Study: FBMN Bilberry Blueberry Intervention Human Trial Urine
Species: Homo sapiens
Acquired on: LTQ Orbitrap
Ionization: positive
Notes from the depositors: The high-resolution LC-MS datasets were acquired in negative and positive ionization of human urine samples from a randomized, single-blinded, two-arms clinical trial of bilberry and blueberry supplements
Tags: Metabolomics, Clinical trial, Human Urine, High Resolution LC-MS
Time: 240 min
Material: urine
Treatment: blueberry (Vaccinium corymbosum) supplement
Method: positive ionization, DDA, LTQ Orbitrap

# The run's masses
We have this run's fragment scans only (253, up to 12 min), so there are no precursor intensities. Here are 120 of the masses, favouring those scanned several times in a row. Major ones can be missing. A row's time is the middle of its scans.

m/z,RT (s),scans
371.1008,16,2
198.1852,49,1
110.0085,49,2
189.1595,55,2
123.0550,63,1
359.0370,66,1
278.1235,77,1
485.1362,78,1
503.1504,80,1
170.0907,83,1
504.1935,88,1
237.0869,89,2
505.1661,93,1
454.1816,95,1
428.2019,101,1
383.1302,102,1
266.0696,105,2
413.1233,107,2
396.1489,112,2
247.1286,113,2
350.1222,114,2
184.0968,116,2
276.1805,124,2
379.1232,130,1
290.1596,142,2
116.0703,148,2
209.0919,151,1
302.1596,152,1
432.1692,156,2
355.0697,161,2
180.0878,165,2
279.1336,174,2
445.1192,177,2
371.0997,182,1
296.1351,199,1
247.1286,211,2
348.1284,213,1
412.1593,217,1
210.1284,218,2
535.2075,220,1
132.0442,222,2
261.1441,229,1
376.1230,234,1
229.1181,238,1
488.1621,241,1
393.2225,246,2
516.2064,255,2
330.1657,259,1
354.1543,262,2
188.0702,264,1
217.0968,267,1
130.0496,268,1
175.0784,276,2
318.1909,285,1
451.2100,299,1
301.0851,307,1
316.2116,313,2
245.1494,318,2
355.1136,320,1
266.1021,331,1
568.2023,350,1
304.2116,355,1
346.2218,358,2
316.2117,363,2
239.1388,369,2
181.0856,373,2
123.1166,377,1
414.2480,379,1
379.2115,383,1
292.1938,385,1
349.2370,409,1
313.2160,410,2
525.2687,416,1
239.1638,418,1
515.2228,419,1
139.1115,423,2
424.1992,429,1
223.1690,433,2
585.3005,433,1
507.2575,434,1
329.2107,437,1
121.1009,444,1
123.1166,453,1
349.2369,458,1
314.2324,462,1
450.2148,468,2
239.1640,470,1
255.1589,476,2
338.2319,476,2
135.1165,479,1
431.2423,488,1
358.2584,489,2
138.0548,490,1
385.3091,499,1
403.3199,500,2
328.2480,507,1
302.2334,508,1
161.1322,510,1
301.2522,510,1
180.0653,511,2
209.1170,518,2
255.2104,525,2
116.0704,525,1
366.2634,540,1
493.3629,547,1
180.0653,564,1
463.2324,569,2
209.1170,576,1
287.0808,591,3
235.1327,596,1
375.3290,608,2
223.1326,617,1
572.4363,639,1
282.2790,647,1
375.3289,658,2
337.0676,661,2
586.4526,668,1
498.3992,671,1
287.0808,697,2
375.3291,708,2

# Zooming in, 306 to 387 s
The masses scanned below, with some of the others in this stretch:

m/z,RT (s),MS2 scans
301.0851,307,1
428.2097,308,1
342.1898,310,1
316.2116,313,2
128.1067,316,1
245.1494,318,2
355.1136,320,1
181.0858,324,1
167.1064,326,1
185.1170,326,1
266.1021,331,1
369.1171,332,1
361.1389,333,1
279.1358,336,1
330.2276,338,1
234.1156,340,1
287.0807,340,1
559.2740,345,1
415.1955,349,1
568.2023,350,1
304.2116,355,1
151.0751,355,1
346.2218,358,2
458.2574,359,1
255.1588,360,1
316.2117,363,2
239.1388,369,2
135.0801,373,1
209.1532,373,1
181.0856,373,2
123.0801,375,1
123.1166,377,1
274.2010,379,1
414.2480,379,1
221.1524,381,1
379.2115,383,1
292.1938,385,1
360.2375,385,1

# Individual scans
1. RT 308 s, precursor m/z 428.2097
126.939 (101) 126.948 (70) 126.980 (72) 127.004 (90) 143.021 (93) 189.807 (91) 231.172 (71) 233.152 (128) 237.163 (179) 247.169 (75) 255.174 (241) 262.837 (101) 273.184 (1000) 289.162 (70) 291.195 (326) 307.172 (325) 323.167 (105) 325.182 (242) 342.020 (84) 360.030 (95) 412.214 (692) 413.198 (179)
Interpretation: Best ion formula, uncertain: C21H34NO6S+. This scan alone may not settle the call.
Peaks: m/z 325.182 C18H29O3S+ | m/z 323.167 C18H27O3S+ | m/z 307.172 C18H27O2S+ | m/z 291.195 C18H27O3+ | m/z 289.162 C18H25OS+ | m/z 273.184 C18H25O2+ | m/z 255.174 C18H23O+ | m/z 247.169 C16H23O2+ | m/z 237.163 C18H21+ | m/z 233.152 C15H21O2+

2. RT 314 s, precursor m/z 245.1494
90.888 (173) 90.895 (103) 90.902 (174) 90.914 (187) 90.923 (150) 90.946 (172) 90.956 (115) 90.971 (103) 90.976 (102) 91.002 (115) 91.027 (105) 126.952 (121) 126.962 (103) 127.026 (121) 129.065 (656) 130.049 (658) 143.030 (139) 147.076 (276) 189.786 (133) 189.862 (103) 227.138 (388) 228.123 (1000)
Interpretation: Ion C11H21N2O4+, likely [M+H]+ of C11H20N2O4; structure open.
Peaks: m/z 228.123 C11H18NO4+ (loss of NH3) | m/z 227.138 C11H19N2O3+ (loss of H2O) | m/z 147.076 C5H11N2O3+ (loss of C6H10O) | m/z 130.049 C5H8NO3+ | m/z 129.065 C5H9N2O2+ | m/z 127.026 C5H5NO3+• | m/z 91.002 C2H3O4+
Candidates for C11H20N2O4 [M+H]+, with the chance of each: 0.06 hexanoylglutamine, CCCCCC(=O)NC(CCC(N)=O)C(=O)O | 0.04 NC(CCC(=O)NC1(CO)CCCC1)C(=O)O (in silico) | 0.90 not listed

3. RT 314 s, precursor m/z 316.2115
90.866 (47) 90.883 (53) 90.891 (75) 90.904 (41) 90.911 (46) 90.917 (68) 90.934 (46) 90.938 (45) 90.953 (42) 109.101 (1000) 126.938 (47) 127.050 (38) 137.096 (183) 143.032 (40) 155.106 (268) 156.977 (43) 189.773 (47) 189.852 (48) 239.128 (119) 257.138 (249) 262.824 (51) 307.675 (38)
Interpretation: The ion is C16H30NO5+. This scan alone may not settle the call.
Peaks: m/z 257.138 C13H21O5+ (loss of C3H9N) | m/z 239.128 C13H19O4+ | m/z 155.106 C9H15O2+ | m/z 137.096 C9H13O+ | m/z 109.101 C8H13+

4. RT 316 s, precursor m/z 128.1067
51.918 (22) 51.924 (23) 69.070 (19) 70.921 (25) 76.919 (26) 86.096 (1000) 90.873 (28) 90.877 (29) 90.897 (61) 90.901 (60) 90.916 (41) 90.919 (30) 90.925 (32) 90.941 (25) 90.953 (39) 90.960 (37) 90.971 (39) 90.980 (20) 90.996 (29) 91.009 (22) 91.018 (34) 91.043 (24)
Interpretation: Ion C7H14NO+, likely [M+H]+ of C7H13NO; structure open.
Peaks: m/z 86.096 C5H12N+ (loss of C2H2O)
Candidates for C7H13NO [M+H]+, with the chance of each: 0.47 1-acetylpiperidine, CC(=O)N1CCCCC1 | 0.53 not listed

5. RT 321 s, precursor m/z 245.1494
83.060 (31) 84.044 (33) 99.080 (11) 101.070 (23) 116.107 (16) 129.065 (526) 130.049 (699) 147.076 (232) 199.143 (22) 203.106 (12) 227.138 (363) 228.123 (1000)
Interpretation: Ion C11H21N2O4+, likely [M+H]+ of C11H20N2O4; structure open.
Peaks: m/z 228.123 C11H18NO4+ (loss of NH3) | m/z 227.138 C11H19N2O3+ (loss of H2O) | m/z 147.076 C5H11N2O3+ (loss of C6H10O) | m/z 130.049 C5H8NO3+ | m/z 129.065 C5H9N2O2+
Candidates for C11H20N2O4 [M+H]+, with the chance of each: 0.08 isocaproylglutamine, CC(C)CCC(=O)NC(CCC(N)=O)C(=O)O | 0.07 hexanoylglutamine, CCCCCC(=O)NC(CCC(N)=O)C(=O)O | 0.85 not listed

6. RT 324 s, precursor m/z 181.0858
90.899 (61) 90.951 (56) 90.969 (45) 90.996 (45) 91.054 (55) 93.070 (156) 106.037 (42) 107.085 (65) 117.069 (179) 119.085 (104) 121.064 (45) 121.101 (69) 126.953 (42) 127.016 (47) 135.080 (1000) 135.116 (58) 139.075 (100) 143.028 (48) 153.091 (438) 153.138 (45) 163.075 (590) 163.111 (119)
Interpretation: Ion C10H13O3+, likely [M+H]+ of C10H12O3; structure open.
Peaks: m/z 163.075 C10H11O2+ (loss of H2O) | m/z 153.091 C9H13O2+ (loss of CO) | m/z 139.075 C8H11O2+ (loss of C2H2O) | m/z 135.080 C9H11O+ (loss of CH2O2) | m/z 121.064 C8H9O+ (loss of C2H4O2) | m/z 119.085 C9H11+ (loss of CH2O3) | m/z 117.069 C9H9+ (loss of CH2O2 + H2O) | m/z 107.085 C8H11+ (loss of C2H2O3) | m/z 93.070 C7H9+ (loss of C3H4O3) | m/z 91.054 C7H7+ (loss of C3H6O3)

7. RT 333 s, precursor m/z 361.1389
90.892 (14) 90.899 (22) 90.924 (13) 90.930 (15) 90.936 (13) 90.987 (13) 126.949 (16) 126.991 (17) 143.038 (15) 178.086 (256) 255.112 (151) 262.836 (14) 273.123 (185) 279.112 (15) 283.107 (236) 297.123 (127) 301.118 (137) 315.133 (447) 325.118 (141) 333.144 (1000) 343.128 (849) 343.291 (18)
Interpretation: Ion C18H21N2O6+, likely [M+H]+ of C18H20N2O6; structure open.
Peaks: m/z 343.128 C18H19N2O5+ (loss of H2O) | m/z 333.144 C17H21N2O5+ (loss of CO) | m/z 325.118 C18H17N2O4+ (loss of 2 H2O) | m/z 315.133 C17H19N2O4+ (loss of CH2O2) | m/z 301.118 C16H17N2O4+ (loss of C2H4O2) | m/z 297.123 C17H17N2O3+ (loss of CH2O2 + H2O) | m/z 283.107 C16H15N2O3+ (loss of C2H6O3) | m/z 273.123 C15H17N2O3+ (loss of C3H4O3) | m/z 255.112 C15H15N2O2+ | m/z 178.086 C10H12NO2+

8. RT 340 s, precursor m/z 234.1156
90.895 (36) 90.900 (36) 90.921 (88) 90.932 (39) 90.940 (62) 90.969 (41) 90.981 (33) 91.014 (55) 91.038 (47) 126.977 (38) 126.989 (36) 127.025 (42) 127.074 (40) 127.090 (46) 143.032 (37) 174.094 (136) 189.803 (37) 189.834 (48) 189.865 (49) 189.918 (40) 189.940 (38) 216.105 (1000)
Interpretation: Ion C10H20NO3S+, likely [M+H]+ of C10H19NO3S; structure open.
Peaks: m/z 216.105 C10H18NO2S+ (loss of H2O) | m/z 174.094 C8H16NOS+ (loss of C2H4O2) | m/z 91.038 C3H7O3+
Candidates for C10H19NO3S [M+H]+, with the chance of each: 0.10 CCC(O)C(C)C(=O)SCCNC(C)=O | 0.90 not listed

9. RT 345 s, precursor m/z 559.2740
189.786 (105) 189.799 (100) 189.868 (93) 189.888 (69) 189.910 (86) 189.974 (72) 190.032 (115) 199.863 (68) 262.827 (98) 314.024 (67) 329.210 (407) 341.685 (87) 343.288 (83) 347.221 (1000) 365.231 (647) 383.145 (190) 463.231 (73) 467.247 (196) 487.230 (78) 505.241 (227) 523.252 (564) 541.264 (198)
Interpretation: The ion is C27H43O12+.
Peaks: m/z 541.264 C27H41O11+ (loss of H2O) | m/z 523.252 C27H39O10+ (loss of 2 H2O) | m/z 505.241 C27H37O9+ (loss of 3 H2O) | m/z 487.230 C27H35O8+ | m/z 467.247 C21H39O11+ (loss of C6H4O) | m/z 463.231 C25H35O8+ | m/z 365.231 C21H33O5+ | m/z 347.221 C21H31O4+ | m/z 329.210 C21H29O3+

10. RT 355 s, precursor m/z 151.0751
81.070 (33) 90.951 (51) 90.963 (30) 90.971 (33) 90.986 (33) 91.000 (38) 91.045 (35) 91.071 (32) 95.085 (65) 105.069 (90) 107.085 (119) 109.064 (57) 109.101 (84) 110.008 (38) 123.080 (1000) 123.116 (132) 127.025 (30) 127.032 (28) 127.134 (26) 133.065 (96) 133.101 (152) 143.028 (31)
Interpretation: The ion is C9H11O2+.
Peaks: m/z 133.065 C9H9O+ (loss of H2O) | m/z 123.080 C8H11O+ (loss of CO) | m/z 109.064 C7H9O+ (loss of C2H2O) | m/z 107.085 C8H11+ (loss of CO2) | m/z 105.069 C8H9+ (loss of CH2O2) | m/z 95.085 C7H11+ (loss of C2O2)

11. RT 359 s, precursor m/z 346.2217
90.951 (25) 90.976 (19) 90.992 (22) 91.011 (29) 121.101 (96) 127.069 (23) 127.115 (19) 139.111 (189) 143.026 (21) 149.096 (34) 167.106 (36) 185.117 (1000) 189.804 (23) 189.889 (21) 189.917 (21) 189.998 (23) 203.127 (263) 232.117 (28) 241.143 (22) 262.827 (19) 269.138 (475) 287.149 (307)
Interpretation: The ion is C17H32NO6+.
Peaks: m/z 287.149 C14H23O6+ (loss of C3H9N) | m/z 269.138 C14H21O5+ | m/z 203.127 C10H19O4+ | m/z 185.117 C10H17O3+ | m/z 139.111 C9H15O+ | m/z 121.101 C9H13+

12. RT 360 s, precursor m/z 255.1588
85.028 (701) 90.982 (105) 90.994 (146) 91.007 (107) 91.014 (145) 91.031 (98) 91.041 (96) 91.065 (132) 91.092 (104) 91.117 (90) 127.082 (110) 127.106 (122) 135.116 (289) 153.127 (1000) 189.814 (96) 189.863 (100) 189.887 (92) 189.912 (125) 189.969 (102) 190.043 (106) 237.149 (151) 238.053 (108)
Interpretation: Ion C14H23O4+, likely [M+H]+ of C14H22O4; structure open.
Peaks: m/z 237.149 C14H21O3+ (loss of H2O) | m/z 153.127 C10H17O+ | m/z 135.116 C10H15+ | m/z 85.028 C4H5O2+
Candidates for C14H22O4 [M+H]+, with the chance of each: 0.13 7-deoxybotrylactone, CC1CC2(C)OC(C)(C1)C1(C)OC(=O)C(C)C2O1 | 0.04 CC(=O)OC1CC2(C)C(OC(C)=O)CC1C2(C)C | 0.83 not listed

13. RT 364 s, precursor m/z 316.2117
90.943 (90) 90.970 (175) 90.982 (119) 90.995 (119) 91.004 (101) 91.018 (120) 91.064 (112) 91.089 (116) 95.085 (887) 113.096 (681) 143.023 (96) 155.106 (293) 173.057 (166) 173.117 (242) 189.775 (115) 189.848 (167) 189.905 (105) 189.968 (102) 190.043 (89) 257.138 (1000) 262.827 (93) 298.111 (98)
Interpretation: Best ion formula, uncertain: C16H30NO5+.
Peaks: m/z 257.138 C13H21O5+ (loss of C3H9N) | m/z 173.117 C9H17O3+ | m/z 155.106 C9H15O2+ | m/z 113.096 C7H13O+ | m/z 95.085 C7H11+

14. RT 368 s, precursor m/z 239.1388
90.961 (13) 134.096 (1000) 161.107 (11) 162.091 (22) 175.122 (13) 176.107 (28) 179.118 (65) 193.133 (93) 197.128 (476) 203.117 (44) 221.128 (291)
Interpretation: Ion C12H19N2O3+, likely [M+H]+ of C12H18N2O3; structure open. Likely class: Carboxylic acids and derivatives.
Peaks: m/z 221.128 C12H17N2O2+ (loss of H2O) | m/z 203.117 C12H15N2O+ (loss of 2 H2O) | m/z 197.128 C10H17N2O2+ (loss of C2H2O) | m/z 193.133 C11H17N2O+ (loss of CH2O2) | m/z 179.118 C10H15N2O+ (loss of C2H4O2) | m/z 134.096 C9H12N+
Candidates for C12H18N2O3 [M+H]+, with the chance of each: 0.18 CC(=O)NC(CCCCn1cccc1)C(=O)O (in silico) | 0.82 not listed

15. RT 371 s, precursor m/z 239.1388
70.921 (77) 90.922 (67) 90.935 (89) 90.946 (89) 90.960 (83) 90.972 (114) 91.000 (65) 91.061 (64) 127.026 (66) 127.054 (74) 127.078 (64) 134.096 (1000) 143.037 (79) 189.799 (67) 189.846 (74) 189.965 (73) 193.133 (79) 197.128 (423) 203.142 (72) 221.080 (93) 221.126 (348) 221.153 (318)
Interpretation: The ion is C12H19N2O3+.
Peaks: m/z 197.128 C10H17N2O2+ (loss of C2H2O) | m/z 193.133 C11H17N2O+ (loss of CH2O2) | m/z 134.096 C9H12N+ | m/z 127.054 C10H7+

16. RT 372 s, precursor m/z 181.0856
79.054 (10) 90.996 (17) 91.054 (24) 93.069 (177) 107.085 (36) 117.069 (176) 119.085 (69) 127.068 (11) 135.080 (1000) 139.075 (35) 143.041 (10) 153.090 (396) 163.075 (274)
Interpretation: The ion is C10H13O3+.
Peaks: m/z 163.075 C10H11O2+ (loss of H2O) | m/z 153.090 C9H13O2+ (loss of CO) | m/z 135.080 C9H11O+ (loss of CH2O2) | m/z 119.085 C9H11+ (loss of CH2O3) | m/z 117.069 C9H9+ (loss of CH2O2 + H2O) | m/z 93.069 C7H9+ (loss of C3H4O3)

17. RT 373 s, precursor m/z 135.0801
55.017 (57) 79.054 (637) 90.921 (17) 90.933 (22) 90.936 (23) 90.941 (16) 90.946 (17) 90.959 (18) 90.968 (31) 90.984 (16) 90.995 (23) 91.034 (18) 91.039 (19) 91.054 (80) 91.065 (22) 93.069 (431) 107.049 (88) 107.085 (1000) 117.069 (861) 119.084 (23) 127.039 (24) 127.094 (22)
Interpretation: The ion is C9H11O+.
Peaks: m/z 117.069 C9H9+ (loss of H2O) | m/z 107.085 C8H11+ (loss of CO) | m/z 107.049 C7H7O+ (loss of C2H4) | m/z 93.069 C7H9+ (loss of C2H2O) | m/z 91.054 C7H7+ (loss of C2H4O) | m/z 79.054 C6H7+ (loss of C3H4O) | m/z 55.017 C3H3O+ (loss of C6H8)

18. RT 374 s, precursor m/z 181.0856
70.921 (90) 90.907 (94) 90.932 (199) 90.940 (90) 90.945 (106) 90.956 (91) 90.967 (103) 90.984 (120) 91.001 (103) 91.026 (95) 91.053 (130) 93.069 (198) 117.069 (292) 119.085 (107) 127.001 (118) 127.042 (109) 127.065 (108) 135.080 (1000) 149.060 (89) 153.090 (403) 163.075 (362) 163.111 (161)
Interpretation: The ion is C10H13O3+.
Peaks: m/z 163.075 C10H11O2+ (loss of H2O) | m/z 153.090 C9H13O2+ (loss of CO) | m/z 149.060 C9H9O2+ (loss of CH4O) | m/z 135.080 C9H11O+ (loss of CH2O2) | m/z 119.085 C9H11+ (loss of CH2O3) | m/z 117.069 C9H9+ (loss of CH2O2 + H2O) | m/z 93.069 C7H9+ (loss of C3H4O3) | m/z 91.053 C7H7+ (loss of C3H6O3)

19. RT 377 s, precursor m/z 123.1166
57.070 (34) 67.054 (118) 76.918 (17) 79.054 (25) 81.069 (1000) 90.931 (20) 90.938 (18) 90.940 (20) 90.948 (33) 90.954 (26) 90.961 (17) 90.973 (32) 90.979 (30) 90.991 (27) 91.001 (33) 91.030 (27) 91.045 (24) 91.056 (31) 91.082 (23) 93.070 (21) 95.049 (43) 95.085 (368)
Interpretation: The ion is C9H15+.
Peaks: m/z 95.085 C7H11+ (loss of C2H4) | m/z 81.069 C6H9+ (loss of C3H6) | m/z 67.054 C5H7+ (loss of C4H8)

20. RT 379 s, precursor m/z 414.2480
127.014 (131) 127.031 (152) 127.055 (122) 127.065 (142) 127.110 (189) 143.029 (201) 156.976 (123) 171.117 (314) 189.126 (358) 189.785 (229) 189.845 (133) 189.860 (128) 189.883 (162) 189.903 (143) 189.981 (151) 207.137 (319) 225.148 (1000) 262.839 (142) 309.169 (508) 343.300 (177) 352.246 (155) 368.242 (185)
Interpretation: The ion is C21H36NO7+.
Peaks: m/z 368.242 C20H34NO5+ (loss of CH2O2) | m/z 352.246 C20H34NO4+ (loss of CH2O3) | m/z 309.169 C17H25O5+ | m/z 225.148 C13H21O3+ | m/z 207.137 C13H19O2+ | m/z 189.126 C13H17O+ | m/z 171.117 C13H15+ | m/z 127.055 C10H7+

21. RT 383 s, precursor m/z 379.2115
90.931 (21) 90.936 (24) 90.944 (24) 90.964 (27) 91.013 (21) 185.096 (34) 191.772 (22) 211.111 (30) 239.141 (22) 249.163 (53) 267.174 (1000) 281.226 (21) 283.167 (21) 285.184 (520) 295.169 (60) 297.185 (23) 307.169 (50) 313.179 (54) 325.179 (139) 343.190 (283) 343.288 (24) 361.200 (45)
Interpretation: Ion C21H31O6+, likely [M+H]+ of C21H30O6; structure open. Likely class: Steroids and steroid derivatives.
Peaks: m/z 361.200 C21H29O5+ (loss of H2O) | m/z 343.190 C21H27O4+ (loss of 2 H2O) | m/z 325.179 C21H25O3+ (loss of 3 H2O) | m/z 313.179 C20H25O3+ | m/z 307.169 C21H23O2+ | m/z 295.169 C20H23O2+ | m/z 285.184 C19H25O2+ (loss of C2H6O4) | m/z 267.174 C19H23O+ | m/z 249.163 C19H21+
Candidates for C21H30O6 [M+H]+, with the chance of each: 0.24 6-beta-Hydroxycortisol, CC12CCC(=O)C=C1C(O)CC1C2C(O)CC2(C)C1CCC2(O)C(=O)CO | 0.17 18-hydroxycortisol, CC12CCC(=O)C=C1CCC1C2C(O)CC2(CO)C1CCC2(O)C(=O)CO | 0.08 CC12C=CC(=O)CC1(O)CCC1C2C(O)CC2(C)C1CCC2(O)C(=O)CO | 0.07 CC12CCC(=O)C=C1CC(O)C1C2C(O)CC2(C)C1CCC2(O)C(=O)CO | 0.05 CC12CCC(=O)C=C1CCC1C2C(O)CC2(C)C1CCC2(O)C(=O)C(O)O | 0.39 not listed

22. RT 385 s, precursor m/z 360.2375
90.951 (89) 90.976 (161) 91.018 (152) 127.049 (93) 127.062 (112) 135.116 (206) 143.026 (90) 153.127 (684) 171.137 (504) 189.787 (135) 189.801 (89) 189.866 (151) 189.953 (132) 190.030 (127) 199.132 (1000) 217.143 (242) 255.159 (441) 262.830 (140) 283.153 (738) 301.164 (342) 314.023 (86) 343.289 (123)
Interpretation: Best ion formula, uncertain: C18H34NO6+.
Peaks: m/z 301.164 C15H25O6+ (loss of C3H9N) | m/z 283.153 C15H23O5+ | m/z 255.159 C14H23O4+ | m/z 217.143 C11H21O4+ | m/z 199.132 C11H19O3+ | m/z 171.137 C10H19O2+ | m/z 153.127 C10H17O+ | m/z 135.116 C10H15+

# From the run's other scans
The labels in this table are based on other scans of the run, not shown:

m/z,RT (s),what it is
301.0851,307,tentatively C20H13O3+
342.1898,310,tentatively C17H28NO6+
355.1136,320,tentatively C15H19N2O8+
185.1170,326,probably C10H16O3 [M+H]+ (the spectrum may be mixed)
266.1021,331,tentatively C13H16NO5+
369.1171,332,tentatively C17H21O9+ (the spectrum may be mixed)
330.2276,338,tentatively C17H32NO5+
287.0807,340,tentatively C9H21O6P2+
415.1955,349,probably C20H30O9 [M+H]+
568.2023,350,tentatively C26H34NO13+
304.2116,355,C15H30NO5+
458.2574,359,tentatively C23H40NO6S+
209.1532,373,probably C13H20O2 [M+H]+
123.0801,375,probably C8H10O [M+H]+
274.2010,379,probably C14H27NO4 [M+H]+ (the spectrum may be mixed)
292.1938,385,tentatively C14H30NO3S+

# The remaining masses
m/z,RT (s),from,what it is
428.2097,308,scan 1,tentatively C21H34NO6S+
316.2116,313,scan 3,probably C16H30NO5+
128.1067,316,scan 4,probably C7H13NO [M+H]+
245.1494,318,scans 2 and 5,probably C11H20N2O4 [M+H]+
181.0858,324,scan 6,probably C10H12O3 [M+H]+
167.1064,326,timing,probably [M+H-H2O]+ of the molecule that gives 185.1170 (C10H16O3)
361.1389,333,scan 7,probably C18H20N2O6 [M+H]+
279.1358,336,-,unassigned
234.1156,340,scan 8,probably C10H19NO3S [M+H]+
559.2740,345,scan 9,C27H43O12+
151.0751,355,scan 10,C9H11O2+
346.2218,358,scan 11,C17H32NO6+
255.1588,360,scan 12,probably C14H22O4 [M+H]+
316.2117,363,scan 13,tentatively C16H30NO5+
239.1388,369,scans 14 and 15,probably C12H18N2O3 [M+H]+
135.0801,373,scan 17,C9H11O+
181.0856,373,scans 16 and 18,C10H13O3+
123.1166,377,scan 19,C9H15+
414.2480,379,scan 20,C21H36NO7+
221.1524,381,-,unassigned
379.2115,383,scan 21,probably C21H30O6 [M+H]+
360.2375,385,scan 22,tentatively C18H34NO6+

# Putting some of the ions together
- At 326 s, 2 masses probably come from one molecule, C10H16O3: 185.1170 [M+H]+ and 167.1064 [M+H-H2O]+.